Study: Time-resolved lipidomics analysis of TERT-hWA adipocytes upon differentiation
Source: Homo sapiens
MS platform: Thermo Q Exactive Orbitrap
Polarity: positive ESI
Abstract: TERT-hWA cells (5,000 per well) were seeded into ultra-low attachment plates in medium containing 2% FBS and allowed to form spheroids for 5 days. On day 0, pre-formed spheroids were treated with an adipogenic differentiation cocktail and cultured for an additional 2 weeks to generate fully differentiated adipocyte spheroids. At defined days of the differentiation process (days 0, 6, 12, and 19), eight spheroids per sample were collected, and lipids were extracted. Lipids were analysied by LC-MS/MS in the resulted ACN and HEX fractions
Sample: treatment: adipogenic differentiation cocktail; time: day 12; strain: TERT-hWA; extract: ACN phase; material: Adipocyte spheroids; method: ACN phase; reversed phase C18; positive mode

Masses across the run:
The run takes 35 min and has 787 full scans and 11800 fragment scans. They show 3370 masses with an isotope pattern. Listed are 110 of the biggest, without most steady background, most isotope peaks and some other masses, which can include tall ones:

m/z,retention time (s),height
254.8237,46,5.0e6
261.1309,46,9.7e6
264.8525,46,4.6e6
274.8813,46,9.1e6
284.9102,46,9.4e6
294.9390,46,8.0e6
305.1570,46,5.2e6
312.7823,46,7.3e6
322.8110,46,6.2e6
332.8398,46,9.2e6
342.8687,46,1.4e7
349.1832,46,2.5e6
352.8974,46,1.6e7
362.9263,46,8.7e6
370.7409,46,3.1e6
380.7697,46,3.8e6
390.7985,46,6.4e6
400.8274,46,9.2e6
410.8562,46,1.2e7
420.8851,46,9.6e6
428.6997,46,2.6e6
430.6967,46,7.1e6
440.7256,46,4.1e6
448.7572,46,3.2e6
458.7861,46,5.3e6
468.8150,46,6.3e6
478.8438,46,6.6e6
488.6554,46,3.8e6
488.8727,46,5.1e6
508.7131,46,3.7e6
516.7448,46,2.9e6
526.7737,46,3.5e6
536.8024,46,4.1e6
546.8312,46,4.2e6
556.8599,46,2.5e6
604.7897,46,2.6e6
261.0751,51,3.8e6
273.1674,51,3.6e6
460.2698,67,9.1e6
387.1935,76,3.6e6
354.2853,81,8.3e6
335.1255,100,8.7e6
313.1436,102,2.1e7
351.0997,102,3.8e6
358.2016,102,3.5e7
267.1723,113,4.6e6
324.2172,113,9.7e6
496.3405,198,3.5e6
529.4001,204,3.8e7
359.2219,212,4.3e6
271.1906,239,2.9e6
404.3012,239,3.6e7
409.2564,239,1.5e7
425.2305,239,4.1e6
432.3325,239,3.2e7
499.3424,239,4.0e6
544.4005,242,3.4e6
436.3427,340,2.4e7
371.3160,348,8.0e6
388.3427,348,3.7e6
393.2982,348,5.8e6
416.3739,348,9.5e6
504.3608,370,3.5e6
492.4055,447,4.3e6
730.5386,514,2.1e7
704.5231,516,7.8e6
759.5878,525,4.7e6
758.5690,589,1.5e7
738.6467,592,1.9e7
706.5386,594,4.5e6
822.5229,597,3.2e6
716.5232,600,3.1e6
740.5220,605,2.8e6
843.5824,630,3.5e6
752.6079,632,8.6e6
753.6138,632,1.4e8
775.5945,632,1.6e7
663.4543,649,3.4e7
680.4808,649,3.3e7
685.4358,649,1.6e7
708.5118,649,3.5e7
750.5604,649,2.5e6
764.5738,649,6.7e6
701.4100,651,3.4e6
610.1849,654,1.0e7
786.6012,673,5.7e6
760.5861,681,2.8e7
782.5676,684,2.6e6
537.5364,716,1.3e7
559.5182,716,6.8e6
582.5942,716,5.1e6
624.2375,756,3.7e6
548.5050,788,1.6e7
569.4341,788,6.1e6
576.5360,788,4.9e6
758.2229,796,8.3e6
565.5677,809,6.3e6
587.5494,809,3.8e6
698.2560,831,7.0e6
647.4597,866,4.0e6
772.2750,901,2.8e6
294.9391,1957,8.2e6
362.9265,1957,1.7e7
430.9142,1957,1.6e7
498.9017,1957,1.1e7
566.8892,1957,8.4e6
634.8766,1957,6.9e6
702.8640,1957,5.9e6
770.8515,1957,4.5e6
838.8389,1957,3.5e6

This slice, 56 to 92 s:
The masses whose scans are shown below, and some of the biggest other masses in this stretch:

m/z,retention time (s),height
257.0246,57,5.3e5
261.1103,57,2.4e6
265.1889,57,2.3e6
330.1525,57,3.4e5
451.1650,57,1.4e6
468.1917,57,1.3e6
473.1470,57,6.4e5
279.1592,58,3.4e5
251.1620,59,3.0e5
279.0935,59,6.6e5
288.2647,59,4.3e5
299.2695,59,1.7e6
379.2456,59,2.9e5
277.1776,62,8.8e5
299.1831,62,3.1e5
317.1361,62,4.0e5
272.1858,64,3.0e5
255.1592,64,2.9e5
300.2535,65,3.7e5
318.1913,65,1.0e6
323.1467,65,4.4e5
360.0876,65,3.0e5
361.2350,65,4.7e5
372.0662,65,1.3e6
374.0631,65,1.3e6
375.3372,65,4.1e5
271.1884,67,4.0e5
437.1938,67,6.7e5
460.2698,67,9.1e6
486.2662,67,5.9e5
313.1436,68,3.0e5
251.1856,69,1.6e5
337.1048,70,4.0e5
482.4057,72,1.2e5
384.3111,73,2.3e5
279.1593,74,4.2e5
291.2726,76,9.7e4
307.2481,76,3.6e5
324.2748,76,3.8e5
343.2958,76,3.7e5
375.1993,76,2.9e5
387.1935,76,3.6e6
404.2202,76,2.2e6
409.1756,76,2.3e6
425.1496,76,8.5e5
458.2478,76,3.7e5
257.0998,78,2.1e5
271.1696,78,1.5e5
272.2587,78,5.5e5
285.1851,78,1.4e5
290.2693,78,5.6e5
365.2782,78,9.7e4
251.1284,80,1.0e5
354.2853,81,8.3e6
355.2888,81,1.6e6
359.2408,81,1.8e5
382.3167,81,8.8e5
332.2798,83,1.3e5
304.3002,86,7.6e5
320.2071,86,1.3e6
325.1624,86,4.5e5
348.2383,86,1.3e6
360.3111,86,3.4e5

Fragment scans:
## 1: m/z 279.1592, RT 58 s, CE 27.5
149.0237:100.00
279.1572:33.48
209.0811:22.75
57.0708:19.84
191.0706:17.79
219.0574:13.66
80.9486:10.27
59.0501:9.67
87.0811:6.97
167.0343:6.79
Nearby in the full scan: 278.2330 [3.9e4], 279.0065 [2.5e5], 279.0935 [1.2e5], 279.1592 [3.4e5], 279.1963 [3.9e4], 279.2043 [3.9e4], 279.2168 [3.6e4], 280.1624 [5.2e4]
Likely formula C16H22O4 ([M+H]+, ion C16H23O4+).
Peaks: 279.1572 = precursor; 209.0811 = C11H13O4+ (C5H10 lost); 191.0706 = C11H11O3+ (C5H12O lost); 167.0343 = C8H7O4+; 149.0237 = C8H5O3+; 87.0811 = C5H11O+; 59.0501 = C3H7O+; 57.0708 = C4H9+
Chance of each structure for C16H22O4 [M+H]+: 2-O-pentan-2-yl 1-O-propyl benzene-1,2-dicarboxylate, CCCOC(=O)c1ccccc1C(=O)OC(C)CCC (0.05); Dibutyl phthalate, CCCCOC(=O)c1ccccc1C(=O)OCCCC (0.04); Diisobutyl phthalate, CC(C)COC(=O)c1ccccc1C(=O)OCC(C)C (0.03); not listed (0.88)

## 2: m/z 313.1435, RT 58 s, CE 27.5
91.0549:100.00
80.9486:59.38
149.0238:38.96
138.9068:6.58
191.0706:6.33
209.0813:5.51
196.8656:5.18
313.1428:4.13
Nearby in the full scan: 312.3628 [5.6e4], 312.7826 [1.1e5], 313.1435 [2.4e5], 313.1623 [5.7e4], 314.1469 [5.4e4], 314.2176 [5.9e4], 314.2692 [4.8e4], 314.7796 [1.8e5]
[M+H]+ of C19H20O4; a weak lead is Benzyl butyl phthalate, CCCCOC(=O)c1ccccc1C(=O)OCc1ccccc1 or something close to it. This scan alone may not settle the call. The spectrum may be mixed.
Peaks: 313.1428 = precursor; 209.0813 = C11H13O4+; 191.0706 = C11H11O3+; 149.0238 = C8H5O3+; 91.0549 = C7H7+
Chance of each structure for C19H20O4 [M+H]+: Benzyl butyl phthalate, CCCCOC(=O)c1ccccc1C(=O)OCc1ccccc1 (0.35); not listed (0.65)

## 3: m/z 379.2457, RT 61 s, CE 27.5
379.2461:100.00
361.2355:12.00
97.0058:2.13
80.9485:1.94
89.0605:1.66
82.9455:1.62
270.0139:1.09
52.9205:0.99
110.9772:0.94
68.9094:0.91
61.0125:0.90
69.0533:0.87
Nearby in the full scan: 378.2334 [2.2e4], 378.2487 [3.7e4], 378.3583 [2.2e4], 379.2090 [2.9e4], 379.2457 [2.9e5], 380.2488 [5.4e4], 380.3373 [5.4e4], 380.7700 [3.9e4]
Likely formula C20H36O5 ([M+Na]+, ion C20H36NaO5+).
Peaks: 379.2461 = precursor; 361.2355 = C20H34NaO4+ (H2O lost)
Chance of each structure for C20H36O5 [M+Na]+: 13,14-dihydro Prostaglandin E1, CCCCCC(O)CCC1C(O)CC(=O)C1CCCCCCC(=O)O (0.31); CCCCCCCC(O)C1C(O)CC(=O)C1CCCCCCC(=O)O (0.04); CCCCC(O)CCCC1C(O)CC(=O)C1CCCCCCC(=O)O (0.03); not listed (0.62)

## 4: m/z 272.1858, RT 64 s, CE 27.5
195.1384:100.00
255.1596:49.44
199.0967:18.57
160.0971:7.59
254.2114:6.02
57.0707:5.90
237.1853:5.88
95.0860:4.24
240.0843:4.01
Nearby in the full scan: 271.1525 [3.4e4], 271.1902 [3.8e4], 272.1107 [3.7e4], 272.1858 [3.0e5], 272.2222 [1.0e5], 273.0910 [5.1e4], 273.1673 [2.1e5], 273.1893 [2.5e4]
The ion is C14H26NO4+.
Peaks: 255.1596 = C14H23O4+ (NH3 lost); 199.0967 = C10H15O4+ (C4H11N lost); 195.1384 = C12H19O2+ (C2H7NO2 lost); 160.0971 = C7H14NO3+; 95.0860 = C7H11+; 57.0707 = C4H9+

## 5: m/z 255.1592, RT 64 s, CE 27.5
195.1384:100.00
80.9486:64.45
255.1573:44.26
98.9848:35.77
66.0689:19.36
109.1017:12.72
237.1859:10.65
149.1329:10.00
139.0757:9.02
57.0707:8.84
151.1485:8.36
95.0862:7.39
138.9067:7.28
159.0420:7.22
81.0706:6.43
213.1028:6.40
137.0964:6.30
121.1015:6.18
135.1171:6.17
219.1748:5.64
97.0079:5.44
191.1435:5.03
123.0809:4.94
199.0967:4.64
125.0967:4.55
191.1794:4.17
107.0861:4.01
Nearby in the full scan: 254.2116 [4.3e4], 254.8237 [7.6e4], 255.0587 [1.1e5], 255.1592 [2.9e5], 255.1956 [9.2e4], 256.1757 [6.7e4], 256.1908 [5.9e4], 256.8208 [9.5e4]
The ion is C14H23O4+. This scan alone may not settle the call. The spectrum may be mixed.

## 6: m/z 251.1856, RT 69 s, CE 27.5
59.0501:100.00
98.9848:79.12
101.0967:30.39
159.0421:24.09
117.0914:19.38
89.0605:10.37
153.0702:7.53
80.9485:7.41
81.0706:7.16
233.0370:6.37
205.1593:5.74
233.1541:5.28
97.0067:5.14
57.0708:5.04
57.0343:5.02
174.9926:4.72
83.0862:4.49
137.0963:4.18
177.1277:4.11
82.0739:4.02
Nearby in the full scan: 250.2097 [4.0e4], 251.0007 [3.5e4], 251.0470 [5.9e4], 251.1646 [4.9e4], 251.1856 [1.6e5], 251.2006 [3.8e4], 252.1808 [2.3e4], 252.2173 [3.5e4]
Likely formula C12H26O5 ([M+H]+, ion C12H27O5+). Likely class: Organooxygen compounds.
Peaks: 137.0963 = C9H13O+; 117.0914 = C6H13O2+; 101.0967 = C6H13O+; 89.0605 = C4H9O2+; 83.0862 = C6H11+; 81.0706 = C6H9+; 59.0501 = C3H7O+; 57.0708 = C4H9+; 57.0343 = C3H5O+
Chance of each structure for C12H26O5 [M+H]+: Tetrapropylene glycol, CC(O)COC(C)COC(C)COC(C)CO (0.31); 1-[2-[2-(2-hydroxypropoxy)propoxy]propoxy]propan-2-ol, CC(O)COCC(C)OCC(C)OCC(C)O (0.06); 3-[3-[3-(3-hydroxypropoxy)propoxy]propoxy]propan-1-ol, OCCCOCCCOCCCOCCCO (0.05); CC(O)COC(C)COCC(C)OCC(C)O (0.03); not listed (0.55)

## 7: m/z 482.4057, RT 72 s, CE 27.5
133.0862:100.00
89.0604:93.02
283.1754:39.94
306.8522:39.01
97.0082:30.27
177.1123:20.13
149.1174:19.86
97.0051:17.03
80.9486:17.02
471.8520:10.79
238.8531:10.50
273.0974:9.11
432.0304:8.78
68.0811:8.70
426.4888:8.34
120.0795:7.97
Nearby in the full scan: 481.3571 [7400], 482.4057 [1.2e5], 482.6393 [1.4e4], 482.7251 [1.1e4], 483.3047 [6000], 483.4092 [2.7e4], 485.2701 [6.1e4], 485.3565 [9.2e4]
Likely formula C25H52O7 ([M+NH4]+, ion C25H56NO7+).
Peaks: 283.1754 = C12H27O7+; 149.1174 = C7H17O3+
Chance of each structure for C25H52O7 [M+NH4]+: CCCCCCCCCCCCCOCCOCCOCCOCCOCCOCCO (0.29); CC(C)CCCCCCCCCCOCCOCCOCCOCCOCCOCCO (0.04); CCCCCCCCCCCC(C)OCCOCCOCCOCCOCCOCCO (in silico) (0.04); not listed (0.63)

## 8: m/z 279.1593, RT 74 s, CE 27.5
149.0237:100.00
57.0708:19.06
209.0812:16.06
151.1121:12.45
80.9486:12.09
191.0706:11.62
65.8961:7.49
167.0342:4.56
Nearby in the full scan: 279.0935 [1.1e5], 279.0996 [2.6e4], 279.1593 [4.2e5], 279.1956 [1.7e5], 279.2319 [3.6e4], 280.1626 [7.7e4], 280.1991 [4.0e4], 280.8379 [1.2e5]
Likely formula C16H22O4 ([M+H]+, ion C16H23O4+).
Peaks: 209.0812 = C11H13O4+ (C5H10 lost); 191.0706 = C11H11O3+ (C5H12O lost); 167.0342 = C8H7O4+; 151.1121 = C10H15O+; 149.0237 = C8H5O3+; 57.0708 = C4H9+
Chance of each structure for C16H22O4 [M+H]+: 2-O-pentan-2-yl 1-O-propyl benzene-1,2-dicarboxylate, CCCOC(=O)c1ccccc1C(=O)OC(C)CCC (0.05); Dibutyl phthalate, CCCCOC(=O)c1ccccc1C(=O)OCCCC (0.04); Diisobutyl phthalate, CC(C)COC(=O)c1ccccc1C(=O)OCC(C)C (0.03); not listed (0.88)

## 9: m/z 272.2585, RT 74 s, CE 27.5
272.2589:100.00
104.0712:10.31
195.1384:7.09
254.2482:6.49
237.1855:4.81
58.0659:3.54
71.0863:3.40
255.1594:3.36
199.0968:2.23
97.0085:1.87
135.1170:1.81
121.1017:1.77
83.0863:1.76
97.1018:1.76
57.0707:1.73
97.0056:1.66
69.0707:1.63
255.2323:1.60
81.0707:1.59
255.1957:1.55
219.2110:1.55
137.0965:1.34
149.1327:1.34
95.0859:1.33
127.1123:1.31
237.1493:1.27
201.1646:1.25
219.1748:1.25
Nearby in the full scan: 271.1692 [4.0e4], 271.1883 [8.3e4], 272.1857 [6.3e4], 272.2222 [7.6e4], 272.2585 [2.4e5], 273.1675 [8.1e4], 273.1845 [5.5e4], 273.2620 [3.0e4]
The ion is C16H34NO2+.
Peaks: 272.2589 = precursor; 255.2323 = C16H31O2+ (NH3 lost); 254.2482 = C16H32NO+ (H2O lost); 219.2110 = C16H27+ (2 H2O + NH3 lost); 149.1327 = C11H17+; 137.0965 = C9H13O+; 135.1170 = C10H15+; 127.1123 = C8H15O+; 121.1017 = C9H13+; 104.0712 = C4H10NO2+; 97.1018 = C7H13+; 95.0859 = C7H11+; 83.0863 = C6H11+; 81.0707 = C6H9+; 71.0863 = C5H11+; 69.0707 = C5H9+; 58.0659 = C3H8N+; 57.0707 = C4H9+
Chance of each structure: 2-(Dodecyldimethylammonio)acetate, CCCCCCCCCCCC[N+](C)(C)CC(=O)[O-] as [M+H]+ (0.25); Dodecyl methacrylate, C=C(C)C(=O)OCCCCCCCCCCCC as [M+NH4]+ (0.06); not listed (0.69)

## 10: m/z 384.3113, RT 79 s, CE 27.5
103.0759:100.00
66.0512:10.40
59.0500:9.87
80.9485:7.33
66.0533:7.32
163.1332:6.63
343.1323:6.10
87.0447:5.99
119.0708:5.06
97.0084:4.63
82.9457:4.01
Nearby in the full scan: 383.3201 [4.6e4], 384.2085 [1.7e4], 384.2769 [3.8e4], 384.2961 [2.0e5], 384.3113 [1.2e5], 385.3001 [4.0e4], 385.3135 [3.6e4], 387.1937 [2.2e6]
Ion formula probably C22H42NO4+. The spectrum may be mixed.
Peaks: 163.1332 = C8H19O3+; 119.0708 = C5H11O3+; 103.0759 = C5H11O2+; 87.0447 = C4H7O2+; 59.0500 = C3H7O+

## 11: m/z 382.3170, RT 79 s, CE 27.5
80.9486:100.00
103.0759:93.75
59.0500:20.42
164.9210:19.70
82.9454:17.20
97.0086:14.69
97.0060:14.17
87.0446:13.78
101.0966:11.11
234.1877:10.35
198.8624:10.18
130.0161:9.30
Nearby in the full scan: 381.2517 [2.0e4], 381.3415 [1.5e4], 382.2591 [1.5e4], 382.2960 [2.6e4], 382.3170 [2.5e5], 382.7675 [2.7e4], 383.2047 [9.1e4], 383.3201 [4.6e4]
By mass alone: 103.0759 C5H11O2+, 101.0966 C6H13O+, 87.0446 C4H7O2+. No formula scored well. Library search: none.

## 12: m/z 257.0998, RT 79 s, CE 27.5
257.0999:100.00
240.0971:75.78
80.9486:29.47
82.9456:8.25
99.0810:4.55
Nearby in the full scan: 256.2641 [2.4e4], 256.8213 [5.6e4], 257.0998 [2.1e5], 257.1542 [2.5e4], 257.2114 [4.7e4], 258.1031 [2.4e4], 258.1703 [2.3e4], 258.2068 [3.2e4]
Ion formula probably C10H18NaO6+. This spectrum alone may not be enough to confirm it.
Peaks: 257.0999 = precursor; 99.0810 = C6H11O+

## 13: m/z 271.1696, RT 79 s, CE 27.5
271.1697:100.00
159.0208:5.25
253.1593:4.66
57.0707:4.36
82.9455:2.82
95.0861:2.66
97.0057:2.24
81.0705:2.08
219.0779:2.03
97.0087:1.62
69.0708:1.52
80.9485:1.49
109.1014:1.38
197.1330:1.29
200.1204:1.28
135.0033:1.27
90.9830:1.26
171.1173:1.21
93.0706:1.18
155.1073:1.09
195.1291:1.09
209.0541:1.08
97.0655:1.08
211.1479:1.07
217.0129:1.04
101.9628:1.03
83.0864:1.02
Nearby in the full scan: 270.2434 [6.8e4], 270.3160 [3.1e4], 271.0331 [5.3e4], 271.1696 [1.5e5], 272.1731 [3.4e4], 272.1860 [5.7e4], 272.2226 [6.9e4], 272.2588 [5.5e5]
Ion formula probably C18H23O2+. The spectrum may be mixed.
Peaks: 271.1697 = precursor; 253.1593 = C18H21O+ (H2O lost); 211.1479 = C16H19+ (C2H4O2 lost); 200.1204 = C14H16O+•; 197.1330 = C15H17+ (C3H6O2 lost); 171.1173 = C13H15+; 155.1073 = C9H15O2+; 109.1014 = C8H13+; 97.0655 = C6H9O+; 95.0861 = C7H11+; 93.0706 = C7H9+; 83.0864 = C6H11+; 81.0705 = C6H9+; 69.0708 = C5H9+; 57.0707 = C4H9+

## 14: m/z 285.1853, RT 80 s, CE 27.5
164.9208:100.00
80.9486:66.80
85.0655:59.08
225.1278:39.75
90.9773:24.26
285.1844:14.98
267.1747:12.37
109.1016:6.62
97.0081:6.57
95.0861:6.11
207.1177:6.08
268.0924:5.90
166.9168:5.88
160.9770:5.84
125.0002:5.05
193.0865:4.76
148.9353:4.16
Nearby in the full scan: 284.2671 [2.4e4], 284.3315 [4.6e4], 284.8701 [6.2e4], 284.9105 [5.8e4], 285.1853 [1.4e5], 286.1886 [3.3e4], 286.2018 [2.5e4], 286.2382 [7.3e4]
Ion formula probably C19H25O2+. This spectrum alone may not be enough to confirm it. Much of the strong signal is not assigned to this ion. The spectrum may be mixed.

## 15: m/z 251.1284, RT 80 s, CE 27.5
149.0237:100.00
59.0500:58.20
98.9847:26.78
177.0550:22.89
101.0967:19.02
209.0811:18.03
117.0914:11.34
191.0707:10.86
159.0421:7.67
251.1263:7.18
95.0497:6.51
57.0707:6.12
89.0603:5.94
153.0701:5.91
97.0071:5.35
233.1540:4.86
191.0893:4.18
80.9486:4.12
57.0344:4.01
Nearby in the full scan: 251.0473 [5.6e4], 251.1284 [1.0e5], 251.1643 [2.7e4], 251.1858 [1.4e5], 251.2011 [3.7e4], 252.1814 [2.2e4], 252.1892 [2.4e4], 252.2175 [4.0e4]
Likely formula C14H18O4 ([M+H]+, ion C14H19O4+).
Peaks: 251.1263 = precursor; 209.0811 = C11H13O4+ (C3H6 lost); 191.0707 = C11H11O3+ (C3H8O lost); 177.0550 = C10H9O3+ (C4H10O lost); 153.0701 = C12H9+; 149.0237 = C8H5O3+; 117.0914 = C6H13O2+; 101.0967 = C6H13O+; 95.0497 = C6H7O+; 59.0500 = C3H7O+; 57.0707 = C4H9+; 57.0344 = C3H5O+
Chance of each structure for C14H18O4 [M+H]+: 2-O-butyl 1-O-ethyl benzene-1,2-dicarboxylate, CCCCOC(=O)c1ccccc1C(=O)OCC (0.10); not listed (0.90)

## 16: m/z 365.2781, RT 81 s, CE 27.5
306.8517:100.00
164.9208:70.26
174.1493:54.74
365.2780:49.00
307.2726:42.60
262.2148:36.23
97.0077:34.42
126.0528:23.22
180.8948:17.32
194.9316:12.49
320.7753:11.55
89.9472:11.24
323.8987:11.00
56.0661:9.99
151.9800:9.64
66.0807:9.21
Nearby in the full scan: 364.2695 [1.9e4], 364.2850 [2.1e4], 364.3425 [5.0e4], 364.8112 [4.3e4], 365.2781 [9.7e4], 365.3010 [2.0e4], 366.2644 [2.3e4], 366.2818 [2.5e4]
Ion formula probably C19H38N2NaO3+. Much of the strong signal is not assigned to this ion. The spectrum may be mixed.

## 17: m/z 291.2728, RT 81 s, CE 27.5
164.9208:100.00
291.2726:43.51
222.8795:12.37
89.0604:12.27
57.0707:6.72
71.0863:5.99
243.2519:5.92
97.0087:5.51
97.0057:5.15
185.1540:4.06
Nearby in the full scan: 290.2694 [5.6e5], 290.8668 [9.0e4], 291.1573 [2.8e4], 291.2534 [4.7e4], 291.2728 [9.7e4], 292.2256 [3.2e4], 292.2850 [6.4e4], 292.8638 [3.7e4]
The ion is C16H36NO3+. The selected precursor is its M+1 isotope peak. The spectrum may be mixed.

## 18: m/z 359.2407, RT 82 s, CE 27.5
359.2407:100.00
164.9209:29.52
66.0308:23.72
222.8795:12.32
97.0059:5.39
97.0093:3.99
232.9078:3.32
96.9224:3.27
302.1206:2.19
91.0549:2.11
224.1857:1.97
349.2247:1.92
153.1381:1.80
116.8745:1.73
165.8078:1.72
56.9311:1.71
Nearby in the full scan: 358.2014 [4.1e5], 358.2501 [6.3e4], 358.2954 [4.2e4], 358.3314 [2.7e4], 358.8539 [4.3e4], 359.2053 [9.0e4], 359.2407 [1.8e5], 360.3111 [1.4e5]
The ion is C17H36NaO6+. Another ion of the same compound would help confirm this. The spectrum may be mixed.

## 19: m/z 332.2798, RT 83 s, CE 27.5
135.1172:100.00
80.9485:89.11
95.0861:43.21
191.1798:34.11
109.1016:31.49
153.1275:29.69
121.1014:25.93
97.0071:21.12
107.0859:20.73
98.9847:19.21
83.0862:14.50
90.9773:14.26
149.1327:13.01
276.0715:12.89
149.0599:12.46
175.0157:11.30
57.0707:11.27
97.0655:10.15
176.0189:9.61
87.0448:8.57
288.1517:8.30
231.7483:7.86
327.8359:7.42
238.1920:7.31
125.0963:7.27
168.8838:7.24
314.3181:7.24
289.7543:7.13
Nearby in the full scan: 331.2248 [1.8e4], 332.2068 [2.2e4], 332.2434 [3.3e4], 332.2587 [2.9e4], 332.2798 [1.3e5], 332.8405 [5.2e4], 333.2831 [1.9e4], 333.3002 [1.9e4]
Likely formula C18H34O4 ([M+NH4]+, ion C18H38NO4+).
Peaks: 153.1275 = C10H17O+; 149.1327 = C11H17+; 135.1172 = C10H15+; 125.0963 = C8H13O+; 121.1014 = C9H13+; 109.1016 = C8H13+; 107.0859 = C8H11+; 97.0655 = C6H9O+; 95.0861 = C7H11+; 87.0448 = C4H7O2+; 83.0862 = C6H11+; 57.0707 = C4H9+

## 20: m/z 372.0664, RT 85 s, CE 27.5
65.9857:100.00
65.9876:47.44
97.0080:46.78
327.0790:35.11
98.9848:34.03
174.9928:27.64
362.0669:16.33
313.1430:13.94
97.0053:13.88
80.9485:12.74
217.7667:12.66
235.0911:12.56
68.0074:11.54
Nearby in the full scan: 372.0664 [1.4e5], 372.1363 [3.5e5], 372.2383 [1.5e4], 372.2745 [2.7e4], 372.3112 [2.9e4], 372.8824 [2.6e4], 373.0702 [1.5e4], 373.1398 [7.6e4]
Likely inorganic or metal-containing ion. This scan alone may not settle the call. The spectrum may be mixed.

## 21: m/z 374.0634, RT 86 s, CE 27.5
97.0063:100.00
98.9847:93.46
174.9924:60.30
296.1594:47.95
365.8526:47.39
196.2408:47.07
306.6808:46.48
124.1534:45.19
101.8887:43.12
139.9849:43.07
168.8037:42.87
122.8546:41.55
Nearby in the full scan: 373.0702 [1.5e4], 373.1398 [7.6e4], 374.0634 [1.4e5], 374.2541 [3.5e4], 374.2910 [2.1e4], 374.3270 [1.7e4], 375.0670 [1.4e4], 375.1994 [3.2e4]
Likely inorganic or metal-containing ion. This scan alone may not settle the call.

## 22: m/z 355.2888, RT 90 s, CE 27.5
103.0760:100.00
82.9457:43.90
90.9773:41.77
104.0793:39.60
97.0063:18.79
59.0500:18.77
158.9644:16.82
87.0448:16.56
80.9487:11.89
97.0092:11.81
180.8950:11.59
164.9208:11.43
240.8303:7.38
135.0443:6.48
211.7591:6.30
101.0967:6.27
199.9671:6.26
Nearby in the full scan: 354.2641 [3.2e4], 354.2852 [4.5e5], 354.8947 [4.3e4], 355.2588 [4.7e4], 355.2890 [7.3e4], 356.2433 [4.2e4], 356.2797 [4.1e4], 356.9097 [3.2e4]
Ion formula probably C17H40NO6+. The selected precursor is its M+1 isotope peak. The spectrum may be mixed.

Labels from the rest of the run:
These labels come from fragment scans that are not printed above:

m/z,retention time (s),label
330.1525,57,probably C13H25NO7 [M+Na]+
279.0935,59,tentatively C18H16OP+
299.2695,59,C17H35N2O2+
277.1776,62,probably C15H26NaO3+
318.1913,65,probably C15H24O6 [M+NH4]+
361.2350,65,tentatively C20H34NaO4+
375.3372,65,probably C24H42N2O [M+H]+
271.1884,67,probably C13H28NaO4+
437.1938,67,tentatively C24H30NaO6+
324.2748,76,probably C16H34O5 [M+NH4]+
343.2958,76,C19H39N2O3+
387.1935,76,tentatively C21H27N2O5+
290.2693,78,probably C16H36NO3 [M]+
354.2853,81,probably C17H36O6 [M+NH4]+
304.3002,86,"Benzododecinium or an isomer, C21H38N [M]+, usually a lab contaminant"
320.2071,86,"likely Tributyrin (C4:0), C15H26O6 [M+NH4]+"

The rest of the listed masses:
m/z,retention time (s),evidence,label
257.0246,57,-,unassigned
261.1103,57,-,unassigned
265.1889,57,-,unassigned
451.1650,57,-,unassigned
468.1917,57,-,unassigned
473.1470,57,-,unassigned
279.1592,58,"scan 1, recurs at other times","probably C16H22O4 [M+H]+ (perhaps background, or a peak's tail)"
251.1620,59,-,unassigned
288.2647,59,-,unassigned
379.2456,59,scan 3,probably C20H36O5 [M+Na]+
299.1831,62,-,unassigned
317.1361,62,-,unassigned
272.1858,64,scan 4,C14H26NO4+
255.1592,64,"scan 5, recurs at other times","probably C14H23O4+ (the spectrum may be mixed) (perhaps background, or a peak's tail)"
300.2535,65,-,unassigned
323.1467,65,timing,probably [M+Na]+ of the molecule that gives 318.1913 (C15H24O6)
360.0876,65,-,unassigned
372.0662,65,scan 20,probably an inorganic or metal-containing ion
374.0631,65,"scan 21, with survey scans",probably an isotope peak of 372.0662
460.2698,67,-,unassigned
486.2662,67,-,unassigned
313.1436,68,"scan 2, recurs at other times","tentatively Benzyl butyl phthalate or an isomer, C19H20O4 [M+H]+ (the spectrum may be mixed), usually a lab contaminant (perhaps background, or a peak's tail)"
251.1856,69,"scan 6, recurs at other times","probably C12H26O5 [M+H]+ (perhaps background, or a peak's tail)"
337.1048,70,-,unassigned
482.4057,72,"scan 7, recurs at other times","probably C25H52O7 [M+NH4]+ (perhaps background, or a peak's tail)"
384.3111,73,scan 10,tentatively C22H42NO4+ (the spectrum may be mixed)
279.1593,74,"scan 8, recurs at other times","probably C16H22O4 [M+H]+ (perhaps background, or a peak's tail)"
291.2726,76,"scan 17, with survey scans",probably an isotope peak of 290.2693
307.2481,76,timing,probably [M+H]+ of the molecule that gives 324.2748 (C16H34O5)
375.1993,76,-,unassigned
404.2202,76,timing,probably [M+NH4]+ of the molecule that gives 387.1935 (tentatively C21H26N2O5)
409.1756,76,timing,probably [M+Na]+ of the molecule that gives 387.1935 (tentatively C21H26N2O5)
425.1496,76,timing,probably [M+K]+ of the molecule that gives 387.1935 (tentatively C21H26N2O5)
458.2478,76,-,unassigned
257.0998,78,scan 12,tentatively C10H18NaO6+
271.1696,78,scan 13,tentatively C18H23O2+ (the spectrum may be mixed)
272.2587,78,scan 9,C16H34NO2+
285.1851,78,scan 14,tentatively C19H25O2+ (the spectrum may be mixed)
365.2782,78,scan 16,tentatively C19H38N2NaO3+ (the spectrum may be mixed)
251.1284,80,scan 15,probably C14H18O4 [M+H]+
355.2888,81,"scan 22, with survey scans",probably an isotope peak of 354.2853
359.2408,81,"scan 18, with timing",probably [M+Na]+ of the molecule that gives 354.2853 (C17H36O6)
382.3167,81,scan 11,unassigned
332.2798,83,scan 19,probably C18H34O4 [M+NH4]+
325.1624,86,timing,probably [M+Na]+ of the molecule that gives 320.2071 (likely Tributyrin (C4:0))
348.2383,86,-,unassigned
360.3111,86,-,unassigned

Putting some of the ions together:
- At 65 s, 2 masses probably come from one molecule, C15H24O6: 318.1913 [M+NH4]+ and 323.1467 [M+Na]+.
- At 76 s, 2 masses probably come from one molecule, C16H34O5: 324.2748 [M+NH4]+ and 307.2481 [M+H]+.
- At 76 s, 4 masses probably come from one molecule, C21H26N2O5: 387.1935 [M+H]+, 409.1756 [M+Na]+, 404.2202 [M+NH4]+ and 425.1496 [M+K]+.
- At 81 s, 2 masses probably come from one molecule, C17H36O6: 354.2853 [M+NH4]+ and 359.2408 [M+Na]+.
- At 86 s, 2 masses probably come from one molecule, likely Tributyrin (C4:0) (C15H26O6): 320.2071 [M+NH4]+ and 325.1624 [M+Na]+.